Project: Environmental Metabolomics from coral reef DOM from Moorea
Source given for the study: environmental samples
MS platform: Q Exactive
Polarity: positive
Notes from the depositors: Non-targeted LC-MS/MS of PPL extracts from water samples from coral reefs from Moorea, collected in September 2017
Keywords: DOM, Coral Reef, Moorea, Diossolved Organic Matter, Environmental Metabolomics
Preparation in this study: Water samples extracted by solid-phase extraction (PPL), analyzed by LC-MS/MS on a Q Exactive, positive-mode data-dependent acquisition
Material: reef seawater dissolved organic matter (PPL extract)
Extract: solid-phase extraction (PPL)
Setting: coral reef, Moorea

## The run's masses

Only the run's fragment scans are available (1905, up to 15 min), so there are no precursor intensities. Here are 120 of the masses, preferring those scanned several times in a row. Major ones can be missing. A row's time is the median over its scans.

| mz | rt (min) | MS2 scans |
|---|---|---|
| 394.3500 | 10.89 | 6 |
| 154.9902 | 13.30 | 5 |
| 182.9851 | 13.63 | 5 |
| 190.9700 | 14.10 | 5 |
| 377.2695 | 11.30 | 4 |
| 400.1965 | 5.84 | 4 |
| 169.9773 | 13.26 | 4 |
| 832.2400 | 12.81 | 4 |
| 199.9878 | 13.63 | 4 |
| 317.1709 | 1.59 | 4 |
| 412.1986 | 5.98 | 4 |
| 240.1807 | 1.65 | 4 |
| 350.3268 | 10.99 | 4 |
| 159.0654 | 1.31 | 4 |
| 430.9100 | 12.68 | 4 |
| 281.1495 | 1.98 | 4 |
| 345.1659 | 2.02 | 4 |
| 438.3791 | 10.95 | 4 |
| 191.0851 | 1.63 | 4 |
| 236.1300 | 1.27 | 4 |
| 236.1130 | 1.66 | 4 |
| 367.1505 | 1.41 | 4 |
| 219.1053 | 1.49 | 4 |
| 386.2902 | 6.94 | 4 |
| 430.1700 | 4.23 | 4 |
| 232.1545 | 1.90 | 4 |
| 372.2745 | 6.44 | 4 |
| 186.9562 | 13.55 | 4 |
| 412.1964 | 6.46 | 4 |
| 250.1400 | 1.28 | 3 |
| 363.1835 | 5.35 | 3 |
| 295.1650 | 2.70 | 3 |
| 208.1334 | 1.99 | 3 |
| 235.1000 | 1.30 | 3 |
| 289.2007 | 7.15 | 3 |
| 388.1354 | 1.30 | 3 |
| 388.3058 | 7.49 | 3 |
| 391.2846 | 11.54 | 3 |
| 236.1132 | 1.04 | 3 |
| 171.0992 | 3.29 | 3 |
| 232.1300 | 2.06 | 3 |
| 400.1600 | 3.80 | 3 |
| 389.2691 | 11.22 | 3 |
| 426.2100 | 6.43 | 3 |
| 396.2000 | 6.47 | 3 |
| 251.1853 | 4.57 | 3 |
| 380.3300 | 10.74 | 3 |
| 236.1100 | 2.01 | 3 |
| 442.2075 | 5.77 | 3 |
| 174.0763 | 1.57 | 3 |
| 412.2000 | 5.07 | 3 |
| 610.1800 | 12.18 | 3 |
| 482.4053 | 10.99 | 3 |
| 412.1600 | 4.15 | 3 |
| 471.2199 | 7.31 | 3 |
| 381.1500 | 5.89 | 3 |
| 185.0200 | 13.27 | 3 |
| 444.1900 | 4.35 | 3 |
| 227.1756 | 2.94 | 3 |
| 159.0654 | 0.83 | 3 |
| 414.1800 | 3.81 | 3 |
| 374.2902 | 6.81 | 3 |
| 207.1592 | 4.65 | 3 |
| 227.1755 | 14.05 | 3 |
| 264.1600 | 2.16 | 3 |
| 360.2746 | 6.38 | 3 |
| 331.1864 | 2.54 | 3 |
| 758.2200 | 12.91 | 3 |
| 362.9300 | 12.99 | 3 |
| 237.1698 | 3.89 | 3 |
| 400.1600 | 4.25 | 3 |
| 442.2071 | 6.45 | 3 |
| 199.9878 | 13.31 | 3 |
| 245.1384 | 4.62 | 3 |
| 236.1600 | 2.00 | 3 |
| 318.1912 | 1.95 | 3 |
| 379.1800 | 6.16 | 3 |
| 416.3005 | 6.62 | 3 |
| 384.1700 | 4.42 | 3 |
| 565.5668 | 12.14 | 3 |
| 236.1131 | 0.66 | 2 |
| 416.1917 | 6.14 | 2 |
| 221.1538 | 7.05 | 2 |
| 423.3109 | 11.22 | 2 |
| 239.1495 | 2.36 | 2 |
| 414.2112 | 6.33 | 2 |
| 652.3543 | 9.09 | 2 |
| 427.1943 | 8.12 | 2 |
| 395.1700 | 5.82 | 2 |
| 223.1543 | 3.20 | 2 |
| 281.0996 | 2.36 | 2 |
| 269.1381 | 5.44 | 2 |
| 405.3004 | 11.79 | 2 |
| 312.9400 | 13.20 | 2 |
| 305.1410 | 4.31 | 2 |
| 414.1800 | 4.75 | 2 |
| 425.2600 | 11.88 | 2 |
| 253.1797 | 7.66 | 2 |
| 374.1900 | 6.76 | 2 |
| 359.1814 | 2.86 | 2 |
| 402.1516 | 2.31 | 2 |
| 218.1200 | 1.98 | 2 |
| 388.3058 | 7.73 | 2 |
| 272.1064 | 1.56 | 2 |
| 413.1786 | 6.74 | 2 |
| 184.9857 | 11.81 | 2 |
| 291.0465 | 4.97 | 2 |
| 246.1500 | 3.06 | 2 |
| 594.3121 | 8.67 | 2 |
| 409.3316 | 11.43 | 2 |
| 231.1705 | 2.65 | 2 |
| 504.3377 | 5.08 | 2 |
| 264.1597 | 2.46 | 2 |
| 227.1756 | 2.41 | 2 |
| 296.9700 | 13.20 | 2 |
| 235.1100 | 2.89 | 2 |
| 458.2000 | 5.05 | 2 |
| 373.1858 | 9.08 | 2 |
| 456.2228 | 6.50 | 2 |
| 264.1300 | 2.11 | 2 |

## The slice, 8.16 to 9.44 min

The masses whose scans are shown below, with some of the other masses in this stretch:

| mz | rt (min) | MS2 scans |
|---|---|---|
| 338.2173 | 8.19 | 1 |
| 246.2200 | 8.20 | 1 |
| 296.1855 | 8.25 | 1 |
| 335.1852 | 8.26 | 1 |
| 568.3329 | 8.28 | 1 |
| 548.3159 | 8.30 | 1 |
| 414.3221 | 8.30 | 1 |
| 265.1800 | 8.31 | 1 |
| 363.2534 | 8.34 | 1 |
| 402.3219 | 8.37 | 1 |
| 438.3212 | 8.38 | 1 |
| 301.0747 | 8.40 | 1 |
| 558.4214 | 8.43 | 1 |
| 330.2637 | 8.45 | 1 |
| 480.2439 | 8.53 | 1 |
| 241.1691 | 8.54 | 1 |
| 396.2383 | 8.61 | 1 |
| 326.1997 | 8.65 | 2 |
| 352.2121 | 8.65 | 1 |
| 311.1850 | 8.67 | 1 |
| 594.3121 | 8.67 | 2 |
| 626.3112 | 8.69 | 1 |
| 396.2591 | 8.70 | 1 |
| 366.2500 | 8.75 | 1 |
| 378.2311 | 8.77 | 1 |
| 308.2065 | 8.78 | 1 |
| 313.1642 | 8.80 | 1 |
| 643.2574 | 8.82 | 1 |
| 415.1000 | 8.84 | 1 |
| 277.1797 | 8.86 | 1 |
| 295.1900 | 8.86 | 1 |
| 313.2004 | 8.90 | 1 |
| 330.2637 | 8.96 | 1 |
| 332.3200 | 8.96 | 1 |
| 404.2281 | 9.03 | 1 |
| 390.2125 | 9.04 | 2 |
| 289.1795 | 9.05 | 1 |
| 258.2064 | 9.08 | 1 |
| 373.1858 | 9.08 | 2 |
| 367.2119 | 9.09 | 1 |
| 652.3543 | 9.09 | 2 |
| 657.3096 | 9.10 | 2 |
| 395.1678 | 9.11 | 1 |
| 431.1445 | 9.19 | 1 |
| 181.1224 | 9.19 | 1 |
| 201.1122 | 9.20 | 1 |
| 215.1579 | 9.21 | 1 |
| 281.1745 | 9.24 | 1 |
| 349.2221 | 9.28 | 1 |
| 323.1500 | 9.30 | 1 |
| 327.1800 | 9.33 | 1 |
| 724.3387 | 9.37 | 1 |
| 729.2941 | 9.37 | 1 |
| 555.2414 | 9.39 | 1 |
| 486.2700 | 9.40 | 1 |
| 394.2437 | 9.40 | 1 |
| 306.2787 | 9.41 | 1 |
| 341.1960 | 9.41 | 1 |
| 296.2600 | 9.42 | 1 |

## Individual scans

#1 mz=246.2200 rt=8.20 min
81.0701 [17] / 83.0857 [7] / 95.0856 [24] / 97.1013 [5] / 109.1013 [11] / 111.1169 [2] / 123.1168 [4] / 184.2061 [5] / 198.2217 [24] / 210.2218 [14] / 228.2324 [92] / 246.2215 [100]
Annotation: By mass alone: 109.1013 C8H13+, 97.1013 C7H13+, 95.0856 C7H11+, 83.0857 C6H11+, 81.0701 C6H9+. No confident formula. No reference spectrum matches.

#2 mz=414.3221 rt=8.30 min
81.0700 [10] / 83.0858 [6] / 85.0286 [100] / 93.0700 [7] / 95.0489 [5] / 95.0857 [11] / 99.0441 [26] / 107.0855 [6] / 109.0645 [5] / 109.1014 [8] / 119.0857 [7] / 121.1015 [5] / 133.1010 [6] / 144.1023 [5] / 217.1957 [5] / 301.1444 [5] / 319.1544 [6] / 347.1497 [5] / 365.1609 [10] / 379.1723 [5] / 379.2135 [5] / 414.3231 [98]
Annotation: Level 3: CAR 16:1;O | C23H43NO5 | [M+H]+.
Peaks:
- 81.0700 C6H9+
- 83.0858 C6H11+
- 85.0286 C4H5O2+
- 93.0700 C7H9+
- 95.0489 C6H7O+
- 95.0857 C7H11+
- 99.0441 C5H7O2+
- 107.0855 C8H11+
- 109.0645 C7H9O+
- 109.1014 C8H13+
- 119.0857 C9H11+
- 121.1015 C9H13+
- 133.1010 C10H13+
- 144.1023 C7H14NO2+
- 217.1957 C16H25+
- 414.3231 precursor

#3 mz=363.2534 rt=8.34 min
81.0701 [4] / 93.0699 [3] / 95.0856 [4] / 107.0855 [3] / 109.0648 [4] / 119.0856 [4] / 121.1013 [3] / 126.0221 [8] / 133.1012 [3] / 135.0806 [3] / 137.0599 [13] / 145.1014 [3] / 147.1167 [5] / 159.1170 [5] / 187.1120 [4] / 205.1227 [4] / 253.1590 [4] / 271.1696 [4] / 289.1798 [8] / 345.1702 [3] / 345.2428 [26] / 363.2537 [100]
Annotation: Ion C22H35O4+, likely [M+H]+ of C22H34O4; structure open.
Peaks:
- 81.0701 C6H9+
- 93.0699 C7H9+
- 95.0856 C7H11+
- 107.0855 C8H11+
- 109.0648 C7H9O+
- 119.0856 C9H11+
- 121.1013 C9H13+
- 133.1012 C10H13+
- 135.0806 C9H11O+
- 137.0599 C8H9O2+
- 145.1014 C11H13+
- 147.1167 C11H15+
- 159.1170 C12H15+
- 187.1120 C13H15O+
- 205.1227 C13H17O2+
- 289.1798 C18H25O3+ (loss of C4H10O)
- 345.2428 C22H33O3+ (loss of H2O)
- 363.2537 precursor

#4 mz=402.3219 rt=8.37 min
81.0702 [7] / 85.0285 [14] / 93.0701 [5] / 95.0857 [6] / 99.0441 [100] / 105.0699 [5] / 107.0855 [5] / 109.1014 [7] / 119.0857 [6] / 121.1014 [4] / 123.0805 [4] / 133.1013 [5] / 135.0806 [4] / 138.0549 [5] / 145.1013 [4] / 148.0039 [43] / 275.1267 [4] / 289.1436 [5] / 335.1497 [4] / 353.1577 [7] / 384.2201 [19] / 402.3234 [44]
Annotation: Ion formula C22H44NO5+; adduct and structure open. This scan alone may not settle the call.
Peaks:
- 81.0702 C6H9+
- 85.0285 C4H5O2+
- 93.0701 C7H9+
- 95.0857 C7H11+
- 99.0441 C5H7O2+
- 105.0699 C8H9+
- 107.0855 C8H11+
- 109.1014 C8H13+
- 119.0857 C9H11+
- 123.0805 C8H11O+
- 133.1013 C10H13+
- 135.0806 C9H11O+
- 138.0549 C7H8NO2+
- 145.1013 C11H13+
- 402.3234 precursor

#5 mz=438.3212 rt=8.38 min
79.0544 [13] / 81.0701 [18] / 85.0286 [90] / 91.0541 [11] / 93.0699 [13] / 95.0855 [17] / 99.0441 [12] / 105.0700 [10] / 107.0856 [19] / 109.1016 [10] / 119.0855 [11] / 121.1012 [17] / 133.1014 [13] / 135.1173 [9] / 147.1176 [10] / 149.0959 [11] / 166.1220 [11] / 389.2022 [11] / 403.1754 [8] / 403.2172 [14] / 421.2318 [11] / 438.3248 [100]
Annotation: Level 3: CAR 18:3;O | C25H43NO5 | [M+H]+.
Peaks:
- 79.0544 C6H7+
- 81.0701 C6H9+
- 85.0286 C4H5O2+
- 91.0541 C7H7+
- 93.0699 C7H9+
- 95.0855 C7H11+
- 99.0441 C5H7O2+
- 105.0700 C8H9+
- 107.0856 C8H11+
- 109.1016 C8H13+
- 119.0855 C9H11+
- 121.1012 C9H13+
- 133.1014 C10H13+
- 135.1173 C10H15+
- 147.1176 C11H15+
- 149.0959 C10H13O+
- 166.1220 C10H16NO+
- 438.3248 precursor

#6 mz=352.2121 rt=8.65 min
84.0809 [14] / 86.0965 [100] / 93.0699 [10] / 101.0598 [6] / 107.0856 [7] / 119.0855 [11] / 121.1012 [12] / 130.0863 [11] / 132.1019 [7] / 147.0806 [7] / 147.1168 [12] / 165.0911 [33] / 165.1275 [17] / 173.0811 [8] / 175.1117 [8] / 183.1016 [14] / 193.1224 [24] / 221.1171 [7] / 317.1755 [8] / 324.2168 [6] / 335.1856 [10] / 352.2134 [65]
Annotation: Ion formula C19H30NO5+; adduct and structure open. Likely class: Carboxylic acids and derivatives.
Peaks:
- 84.0809 C5H10N+
- 86.0965 C5H12N+
- 93.0699 C7H9+
- 101.0598 C5H9O2+
- 107.0856 C8H11+
- 119.0855 C9H11+
- 121.1012 C9H13+
- 130.0863 C6H12NO2+
- 132.1019 C6H14NO2+
- 147.0806 C10H11O+
- 147.1168 C11H15+
- 165.0911 C10H13O2+
- 165.1275 C11H17O+
- 173.0811 C8H13O4+
- 175.1117 C12H15O+
- 183.1016 C10H15O3+
- 193.1224 C12H17O2+
- 221.1171 C13H17O3+
- 317.1755 C19H25O4+ (loss of H2O + NH3)
- 324.2168 C18H30NO4+ (loss of CO)
- 335.1856 C19H27O5+ (loss of NH3)
- 352.2134 precursor

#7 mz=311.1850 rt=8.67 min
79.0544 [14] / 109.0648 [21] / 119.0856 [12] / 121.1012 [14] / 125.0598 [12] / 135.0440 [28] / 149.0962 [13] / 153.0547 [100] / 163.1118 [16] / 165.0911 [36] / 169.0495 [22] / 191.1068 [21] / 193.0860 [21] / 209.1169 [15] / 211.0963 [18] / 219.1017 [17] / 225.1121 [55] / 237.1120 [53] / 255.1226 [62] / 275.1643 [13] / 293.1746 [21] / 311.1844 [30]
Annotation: Ion formula C17H27O5+; adduct and structure open.
Peaks:
- 79.0544 C6H7+
- 109.0648 C7H9O+
- 119.0856 C9H11+
- 121.1012 C9H13+
- 125.0598 C7H9O2+
- 135.0440 C8H7O2+
- 149.0962 C10H13O+
- 153.0547 C8H9O3+
- 163.1118 C11H15O+
- 165.0911 C10H13O2+
- 169.0495 C8H9O4+
- 191.1068 C12H15O2+
- 193.0860 C11H13O3+
- 209.1169 C12H17O3+
- 211.0963 C11H15O4+
- 225.1121 C12H17O4+ (loss of C5H10O)
- 237.1120 C13H17O4+ (loss of C4H10O)
- 255.1226 C13H19O5+ (loss of C4H8)
- 275.1643 C17H23O3+ (loss of 2 H2O)
- 293.1746 C17H25O4+ (loss of H2O)
- 311.1844 precursor

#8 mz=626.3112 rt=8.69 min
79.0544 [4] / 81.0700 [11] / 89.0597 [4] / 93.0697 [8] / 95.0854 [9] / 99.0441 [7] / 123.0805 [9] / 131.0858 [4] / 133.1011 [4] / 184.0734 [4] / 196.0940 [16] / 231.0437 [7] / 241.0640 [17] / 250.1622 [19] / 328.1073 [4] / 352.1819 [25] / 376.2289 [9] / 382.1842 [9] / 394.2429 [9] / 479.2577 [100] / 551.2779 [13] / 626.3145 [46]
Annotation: Mass differences fit C2H5NO2 to 551.2779. By mass alone: 123.0805 C8H11O+, 99.0441 C5H7O2+, 95.0854 C7H11+, 93.0697 C7H9+, 81.0700 C6H9+. Candidate ion formulas, none certain: C30H48N3O9S+, score 0.13. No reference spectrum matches.

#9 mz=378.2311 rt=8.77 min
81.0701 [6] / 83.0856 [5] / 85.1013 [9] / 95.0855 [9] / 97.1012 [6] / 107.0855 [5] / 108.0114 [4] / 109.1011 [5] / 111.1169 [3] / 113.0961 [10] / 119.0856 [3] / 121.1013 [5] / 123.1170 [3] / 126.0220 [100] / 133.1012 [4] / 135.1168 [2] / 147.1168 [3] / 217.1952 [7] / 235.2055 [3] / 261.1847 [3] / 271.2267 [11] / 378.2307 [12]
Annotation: Level 3: related to FA 17:1 amide of taurine, with +O -CH2 (+1.9793 Da). Likely C18H35NO5S, observed as [M+H]+. The link is tentative.
Peaks:
- 81.0701 C6H9+
- 83.0856 C6H11+
- 95.0855 C7H11+
- 97.1012 C7H13+
- 107.0855 C8H11+
- 108.0114 C2H6NO2S+
- 109.1011 C8H13+
- 111.1169 C8H15+
- 113.0961 C7H13O+
- 121.1013 C9H13+
- 123.1170 C9H15+
- 126.0220 C2H8NO3S+
- 135.1168 C10H15+
- 235.2055 C16H27O+
- 378.2307 precursor

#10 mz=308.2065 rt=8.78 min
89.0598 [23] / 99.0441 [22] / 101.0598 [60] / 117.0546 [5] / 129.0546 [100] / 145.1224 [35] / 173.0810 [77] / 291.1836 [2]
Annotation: Ion C14H30NO6+, likely [M+NH4]+ of C14H26O6; structure open.
Peaks:
- 89.0598 C4H9O2+
- 99.0441 C5H7O2+
- 101.0598 C5H9O2+
- 117.0546 C5H9O3+
- 129.0546 C6H9O3+
- 145.1224 C8H17O2+
Ranked candidates for C14H26O6 [M+NH4]+:
- CCCCOCCOCCOC(=O)CCCC(=O)OC (in silico) (14%)
- 6-[2-(2-butoxyethoxy)ethoxy]-6-oxohexanoic acid, CCCCOCCOCCOC(=O)CCCCC(=O)O (5%)
- not listed (81%)

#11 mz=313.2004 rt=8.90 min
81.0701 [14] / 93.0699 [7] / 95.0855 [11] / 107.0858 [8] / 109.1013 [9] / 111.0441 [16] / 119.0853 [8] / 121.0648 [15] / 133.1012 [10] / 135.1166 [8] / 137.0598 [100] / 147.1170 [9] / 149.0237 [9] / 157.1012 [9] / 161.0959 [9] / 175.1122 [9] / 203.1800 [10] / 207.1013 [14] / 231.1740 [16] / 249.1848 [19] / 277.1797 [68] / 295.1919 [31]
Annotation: Ion C17H29O5+, likely [M+H]+ of C17H28O5; structure open.
Peaks:
- 81.0701 C6H9+
- 93.0699 C7H9+
- 95.0855 C7H11+
- 107.0858 C8H11+
- 109.1013 C8H13+
- 111.0441 C6H7O2+
- 119.0853 C9H11+
- 121.0648 C8H9O+
- 133.1012 C10H13+
- 135.1166 C10H15+
- 137.0598 C8H9O2+
- 147.1170 C11H15+
- 149.0237 C8H5O3+
- 157.1012 C12H13+
- 161.0959 C11H13O+
- 203.1800 C15H23+
- 231.1740 C16H23O+
- 249.1848 C16H25O2+ (loss of CH2O2 + H2O)
- 277.1797 C17H25O3+ (loss of 2 H2O)
Ranked candidates for C17H28O5 [M+H]+:
- 11-(2-hydroxy-3,4-dimethyl-5-oxofuran-2-yl)undecanoic acid, CC1=C(C)C(O)(CCCCCCCCCCC(=O)O)OC1=O (46%)
- not listed (54%)

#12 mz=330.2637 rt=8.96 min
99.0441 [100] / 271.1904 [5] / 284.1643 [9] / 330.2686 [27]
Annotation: Ion formula C18H36NO4+; adduct and structure open.
Peaks:
- 99.0441 C5H7O2+
- 271.1904 C15H27O4+ (loss of C3H9N)
Ranked candidates for C18H36NO4 [M]+:
- CCCCCCCCCC(=O)OC(CC[N+](C)(C)C)CC(=O)O (in silico) (13%)
- CCCCCCCCOC(=O)CC(CC[N+](C)(C)C)OC(C)=O (in silico) (3%)
- not listed (84%)

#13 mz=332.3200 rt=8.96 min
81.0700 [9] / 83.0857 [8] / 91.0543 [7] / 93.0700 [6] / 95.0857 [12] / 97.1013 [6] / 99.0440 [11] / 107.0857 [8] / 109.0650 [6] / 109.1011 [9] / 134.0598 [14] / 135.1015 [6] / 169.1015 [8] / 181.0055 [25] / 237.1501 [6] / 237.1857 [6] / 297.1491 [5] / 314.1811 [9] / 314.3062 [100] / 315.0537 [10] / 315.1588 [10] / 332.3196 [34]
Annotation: By mass alone: 109.1011 C8H13+, 109.0650 C7H9O+, 107.0857 C8H11+, 99.0440 C5H7O2+, 97.1013 C7H13+, 95.0857 C7H11+, 93.0700 C7H9+, 91.0543 C7H7+, 83.0857 C6H11+, 81.0700 C6H9+. No confident formula. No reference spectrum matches.

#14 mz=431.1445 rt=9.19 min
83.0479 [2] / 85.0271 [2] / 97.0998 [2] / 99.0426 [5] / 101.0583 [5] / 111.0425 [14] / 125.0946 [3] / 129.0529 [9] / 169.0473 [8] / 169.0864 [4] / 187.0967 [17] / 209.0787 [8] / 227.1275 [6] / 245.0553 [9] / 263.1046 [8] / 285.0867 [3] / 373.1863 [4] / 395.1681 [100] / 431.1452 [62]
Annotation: Ion C18H29ClNaO8+, likely [M+Na]+ of C18H29ClO8; structure open.
Peaks:
- 99.0426 C3H8NaO2+
- 111.0425 C4H8NaO2+
- 129.0529 C4H10NaO3+
- 169.0473 C6H10NaO4+
- 187.0967 C9H15O4+
- 209.0787 C9H14NaO4+
- 227.1275 C12H19O4+
- 245.0553 C9H15ClNaO4+
- 373.1863 C18H29O8+ (loss of ClNa)
- 395.1681 C18H28NaO8+ (loss of HCl)
- 431.1452 precursor

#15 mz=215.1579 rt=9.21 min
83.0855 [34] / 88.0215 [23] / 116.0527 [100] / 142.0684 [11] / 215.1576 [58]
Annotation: Ion C11H23N2S+, likely [M+H]+ of C11H22N2S; structure open.
Peaks:
- 83.0855 C6H11+
- 88.0215 C3H6NS+
- 116.0527 C5H10NS+ (loss of C6H13N)
- 142.0684 C7H12NS+ (loss of C4H11N)
- 215.1576 precursor

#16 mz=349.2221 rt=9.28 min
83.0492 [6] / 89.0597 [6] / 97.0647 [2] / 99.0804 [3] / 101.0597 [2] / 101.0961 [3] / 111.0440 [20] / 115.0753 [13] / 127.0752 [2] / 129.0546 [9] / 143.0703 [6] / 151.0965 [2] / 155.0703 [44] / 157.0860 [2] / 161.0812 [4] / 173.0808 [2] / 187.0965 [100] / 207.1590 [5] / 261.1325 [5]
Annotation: Ion C17H33O7+, likely [M+H]+ of C17H32O7; structure open.
Peaks:
- 83.0492 C5H7O+
- 89.0597 C4H9O2+
- 111.0440 C6H7O2+
- 115.0753 C6H11O2+
- 129.0546 C6H9O3+
- 143.0703 C7H11O3+
- 155.0703 C8H11O3+
- 161.0812 C7H13O4+
- 187.0965 C9H15O4+
- 207.1590 C10H23O4+
- 261.1325 C12H21O6+ (loss of C5H12O)

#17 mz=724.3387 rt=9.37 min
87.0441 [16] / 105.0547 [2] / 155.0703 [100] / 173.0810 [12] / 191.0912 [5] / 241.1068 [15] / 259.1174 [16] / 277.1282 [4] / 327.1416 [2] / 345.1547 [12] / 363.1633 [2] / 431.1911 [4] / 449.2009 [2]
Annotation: Ion C32H54NO17+, likely [M+NH4]+ of C32H50O17; structure open. Likely class: Carboxylic acids and derivatives.
Peaks:
- 87.0441 C4H7O2+
- 155.0703 C8H11O3+
- 173.0810 C8H13O4+
- 191.0912 C8H15O5+
- 241.1068 C12H17O5+
- 259.1174 C12H19O6+
- 277.1282 C12H21O7+
- 345.1547 C16H25O8+
- 431.1911 C20H31O10+
Ranked candidates for C32H50O17 [M+NH4]+:
- CC(O)CC(=O)OC(C)CC(=O)OC(C)CC(=O)OC(C)CC(=O)OC(C)CC(=O)OC(C)CC(=O)OC(C)CC(=O)OC(C)CC(=O)O (in silico) (24%)
- not listed (76%)

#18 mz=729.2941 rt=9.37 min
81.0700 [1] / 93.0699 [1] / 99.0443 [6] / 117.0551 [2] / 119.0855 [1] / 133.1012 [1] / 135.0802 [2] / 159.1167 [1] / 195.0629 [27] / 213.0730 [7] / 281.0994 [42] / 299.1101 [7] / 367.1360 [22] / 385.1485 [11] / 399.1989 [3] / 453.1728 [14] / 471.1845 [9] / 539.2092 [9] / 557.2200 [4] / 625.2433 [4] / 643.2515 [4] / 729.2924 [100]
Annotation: Comes out with scan 17, and together they fit one molecule, C32H50O17, as [M+NH4]+ there and [M+Na]+ here. That would make the ion C32H50NaO17+.
Peaks:
- 99.0443 C5H7O2+
- 135.0802 C9H11O+
- 195.0629 C8H12NaO4+
- 213.0730 C8H14NaO5+
- 281.0994 C12H18NaO6+
- 299.1101 C12H20NaO7+
- 367.1360 C16H24NaO8+
- 385.1485 C18H25O9+
- 399.1989 C18H32NaO8+
- 453.1728 C20H30NaO10+
- 471.1845 C20H32NaO11+
- 539.2092 C24H36NaO12+
- 557.2200 C24H38NaO13+
- 729.2924 precursor
Ranked candidates for C32H50O17 [M+Na]+:
- CC(O)CC(=O)OC(C)CC(=O)OC(C)CC(=O)OC(C)CC(=O)OC(C)CC(=O)OC(C)CC(=O)OC(C)CC(=O)OC(C)CC(=O)O (in silico) (23%)
- not listed (77%)

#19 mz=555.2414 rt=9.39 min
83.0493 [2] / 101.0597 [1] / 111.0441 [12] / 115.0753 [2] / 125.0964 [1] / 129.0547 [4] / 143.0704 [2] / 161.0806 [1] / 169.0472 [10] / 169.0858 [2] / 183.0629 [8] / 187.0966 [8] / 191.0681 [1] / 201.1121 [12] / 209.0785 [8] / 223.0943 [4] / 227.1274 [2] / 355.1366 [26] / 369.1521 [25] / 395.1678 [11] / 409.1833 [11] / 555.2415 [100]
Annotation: Ion C25H40NaO12+, likely [M+Na]+ of C25H40O12; structure open. Likely class: Carboxylic acids and derivatives.
Peaks:
- 83.0493 C5H7O+
- 101.0597 C5H9O2+
- 111.0441 C6H7O2+
- 115.0753 C6H11O2+
- 125.0964 C8H13O+
- 129.0547 C6H9O3+
- 143.0704 C7H11O3+
- 161.0806 C7H13O4+
- 169.0472 C6H10NaO4+
- 169.0858 C9H13O3+
- 183.0629 C7H12NaO4+
- 187.0966 C9H15O4+
- 191.0681 C9H12NaO3+
- 201.1121 C10H17O4+
- 209.0785 C9H14NaO4+
- 223.0943 C10H16NaO4+
- 227.1274 C12H19O4+
- 355.1366 C15H24NaO8+
- 369.1521 C16H26NaO8+
- 395.1678 C18H28NaO8+
- 409.1833 C19H30NaO8+
- 555.2415 precursor

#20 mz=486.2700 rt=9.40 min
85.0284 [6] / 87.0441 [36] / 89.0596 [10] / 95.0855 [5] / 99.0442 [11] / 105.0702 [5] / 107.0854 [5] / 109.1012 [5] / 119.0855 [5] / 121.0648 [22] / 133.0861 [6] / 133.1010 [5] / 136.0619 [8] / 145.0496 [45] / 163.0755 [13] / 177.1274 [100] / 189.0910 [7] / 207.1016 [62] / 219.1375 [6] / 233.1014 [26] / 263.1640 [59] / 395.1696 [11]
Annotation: Ion C24H40NO9+, likely [M+NH4]+ of C24H36O9; structure open. Likely class: Benzene and substituted derivatives.
Peaks:
- 85.0284 C4H5O2+
- 87.0441 C4H7O2+
- 89.0596 C4H9O2+
- 95.0855 C7H11+
- 99.0442 C5H7O2+
- 105.0702 C8H9+
- 107.0854 C8H11+
- 109.1012 C8H13+
- 119.0855 C9H11+
- 121.0648 C8H9O+
- 133.0861 C6H13O3+
- 133.1010 C10H13+
- 145.0496 C6H9O4+
- 163.0755 C10H11O2+
- 177.1274 C12H17O+
- 189.0910 C12H13O2+
- 207.1016 C12H15O3+
- 219.1375 C14H19O2+
- 233.1014 C10H17O6+
- 263.1640 C16H23O3+
Ranked candidates for C24H36O9 [M+NH4]+:
- Cc1cc(CCC(=O)OCCOCCOCCOC(=O)CCC(=O)O)cc(C(C)(C)C)c1O (in silico) (17%)
- not listed (83%)

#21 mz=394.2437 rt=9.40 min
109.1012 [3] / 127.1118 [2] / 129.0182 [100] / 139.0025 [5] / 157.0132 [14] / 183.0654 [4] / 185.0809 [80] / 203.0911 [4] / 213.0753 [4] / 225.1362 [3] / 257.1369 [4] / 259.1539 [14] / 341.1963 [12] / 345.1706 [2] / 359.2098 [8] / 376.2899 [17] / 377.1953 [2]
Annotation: Ion C18H36NO8+, likely [M+NH4]+ of C18H32O8; structure open. Likely class: Carboxylic acids and derivatives.
Peaks:
- 129.0182 C5H5O4+
- 157.0132 C6H5O5+
- 183.0654 C9H11O4+
- 185.0809 C9H13O4+
- 203.0911 C9H15O5+
- 259.1539 C13H23O5+
- 341.1963 C18H29O6+ (loss of 2 H2O + NH3)

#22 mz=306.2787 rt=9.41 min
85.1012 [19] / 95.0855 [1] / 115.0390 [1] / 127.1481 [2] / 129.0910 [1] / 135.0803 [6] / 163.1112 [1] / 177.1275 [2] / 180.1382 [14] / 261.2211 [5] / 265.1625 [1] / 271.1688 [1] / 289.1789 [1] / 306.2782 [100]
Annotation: Ion C20H36NO+, likely [M+H]+ of C20H35NO; structure open. Likely class: Benzene and substituted derivatives.
Peaks:
- 85.1012 C6H13+
- 127.1481 C9H19+
- 135.0803 C9H11O+
- 177.1275 C12H17O+
- 180.1382 C11H18NO+
- 261.2211 C18H29O+ (loss of C2H7N)
- 306.2782 precursor

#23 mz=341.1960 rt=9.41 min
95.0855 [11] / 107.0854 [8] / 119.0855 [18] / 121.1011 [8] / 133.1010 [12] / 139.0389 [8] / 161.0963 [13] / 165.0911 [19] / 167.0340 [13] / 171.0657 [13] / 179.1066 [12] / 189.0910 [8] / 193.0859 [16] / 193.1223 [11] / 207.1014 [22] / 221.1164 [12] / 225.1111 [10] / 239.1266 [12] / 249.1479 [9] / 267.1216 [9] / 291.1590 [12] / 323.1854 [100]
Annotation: Ion formula C18H29O6+; adduct and structure open.
Peaks:
- 95.0855 C7H11+
- 107.0854 C8H11+
- 119.0855 C9H11+
- 121.1011 C9H13+
- 133.1010 C10H13+
- 139.0389 C7H7O3+
- 161.0963 C11H13O+
- 165.0911 C10H13O2+
- 167.0340 C8H7O4+
- 171.0657 C8H11O4+
- 179.1066 C11H15O2+
- 193.0859 C11H13O3+
- 193.1223 C12H17O2+
- 207.1014 C12H15O3+
- 221.1164 C13H17O3+
- 249.1479 C15H21O3+ (loss of C3H8O3)
- 291.1590 C17H23O4+
- 323.1854 C18H27O5+ (loss of H2O)

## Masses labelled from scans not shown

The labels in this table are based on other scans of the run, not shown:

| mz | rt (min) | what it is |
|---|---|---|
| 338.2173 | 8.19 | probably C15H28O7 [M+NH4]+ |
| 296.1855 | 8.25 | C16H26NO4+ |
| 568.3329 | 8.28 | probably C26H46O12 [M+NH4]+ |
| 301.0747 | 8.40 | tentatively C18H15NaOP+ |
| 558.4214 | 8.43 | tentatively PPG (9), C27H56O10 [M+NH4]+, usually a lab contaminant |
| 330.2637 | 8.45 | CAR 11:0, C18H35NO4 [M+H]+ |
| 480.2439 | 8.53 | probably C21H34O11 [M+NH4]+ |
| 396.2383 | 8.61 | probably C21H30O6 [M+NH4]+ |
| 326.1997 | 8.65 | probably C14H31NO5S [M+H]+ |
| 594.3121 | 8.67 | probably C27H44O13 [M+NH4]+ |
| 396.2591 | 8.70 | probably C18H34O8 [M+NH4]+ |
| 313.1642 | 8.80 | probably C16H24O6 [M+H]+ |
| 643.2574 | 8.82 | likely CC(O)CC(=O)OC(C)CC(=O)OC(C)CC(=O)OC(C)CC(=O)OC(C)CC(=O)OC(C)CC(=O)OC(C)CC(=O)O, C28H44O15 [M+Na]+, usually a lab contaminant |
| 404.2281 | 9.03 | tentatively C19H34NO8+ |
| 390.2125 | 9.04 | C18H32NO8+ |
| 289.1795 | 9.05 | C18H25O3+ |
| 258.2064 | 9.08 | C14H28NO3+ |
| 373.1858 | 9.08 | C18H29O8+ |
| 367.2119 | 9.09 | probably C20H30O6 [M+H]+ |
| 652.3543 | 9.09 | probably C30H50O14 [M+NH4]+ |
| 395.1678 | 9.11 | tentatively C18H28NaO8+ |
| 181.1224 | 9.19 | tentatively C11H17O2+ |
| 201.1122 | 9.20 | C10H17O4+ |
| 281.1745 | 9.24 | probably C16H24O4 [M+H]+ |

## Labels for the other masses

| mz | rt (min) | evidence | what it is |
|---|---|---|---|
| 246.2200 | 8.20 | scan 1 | no label |
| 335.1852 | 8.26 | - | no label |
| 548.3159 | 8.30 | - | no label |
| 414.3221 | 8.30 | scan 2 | CAR 16:1;O, C23H43NO5 [M+H]+ |
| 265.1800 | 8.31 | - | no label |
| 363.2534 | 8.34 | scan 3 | probably C22H34O4 [M+H]+ |
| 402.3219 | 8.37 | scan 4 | probably C22H44NO5+ |
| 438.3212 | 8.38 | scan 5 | CAR 18:3;O, C25H43NO5 [M+H]+ |
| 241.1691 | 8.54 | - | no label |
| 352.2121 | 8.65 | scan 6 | C19H30NO5+ |
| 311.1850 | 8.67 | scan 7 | C17H27O5+ |
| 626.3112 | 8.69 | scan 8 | no label |
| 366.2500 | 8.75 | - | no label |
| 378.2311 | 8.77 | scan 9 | probably C18H35NO5S [M+H]+ |
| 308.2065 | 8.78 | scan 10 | probably C14H26O6 [M+NH4]+ |
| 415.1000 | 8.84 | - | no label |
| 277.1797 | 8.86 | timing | probably [M+H-2H2O]+ of the molecule that gives 313.2004 (C17H28O5) |
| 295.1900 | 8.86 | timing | probably [M+H-H2O]+ of the molecule that gives 313.2004 (C17H28O5) |
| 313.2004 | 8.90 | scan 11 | probably C17H28O5 [M+H]+ |
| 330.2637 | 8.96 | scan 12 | C18H36NO4+ |
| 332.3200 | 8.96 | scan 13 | no label |
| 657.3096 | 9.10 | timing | probably [M+Na]+ of the molecule that gives 652.3543 (C30H50O14) |
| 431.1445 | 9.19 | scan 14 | probably C18H29ClO8 [M+Na]+ |
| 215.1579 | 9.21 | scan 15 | probably C11H22N2S [M+H]+ |
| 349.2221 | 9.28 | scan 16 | probably C17H32O7 [M+H]+ |
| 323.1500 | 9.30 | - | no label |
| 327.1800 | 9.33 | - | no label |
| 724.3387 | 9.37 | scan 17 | probably C32H50O17 [M+NH4]+ |
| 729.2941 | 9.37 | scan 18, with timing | probably [M+Na]+ of the molecule that gives 724.3387 (C32H50O17) |
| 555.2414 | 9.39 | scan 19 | probably C25H40O12 [M+Na]+ |
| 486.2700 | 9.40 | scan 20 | probably C24H36O9 [M+NH4]+ |
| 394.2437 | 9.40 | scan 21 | probably C18H32O8 [M+NH4]+ |
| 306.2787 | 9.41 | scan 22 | probably C20H35NO [M+H]+ |
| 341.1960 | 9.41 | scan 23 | C18H29O6+ |
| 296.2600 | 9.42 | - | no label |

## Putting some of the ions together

- At 8.90 min, 3 masses probably come from one molecule, C17H28O5: 313.2004 [M+H]+, 295.1900 [M+H-H2O]+ and 277.1797 [M+H-2H2O]+.
- At 9.09 min, 2 masses probably come from one molecule, C30H50O14: 652.3543 [M+NH4]+ and 657.3096 [M+Na]+.
- At 9.37 min, 2 masses probably come from one molecule, C32H50O17: 724.3387 [M+NH4]+ and 729.2941 [M+Na]+.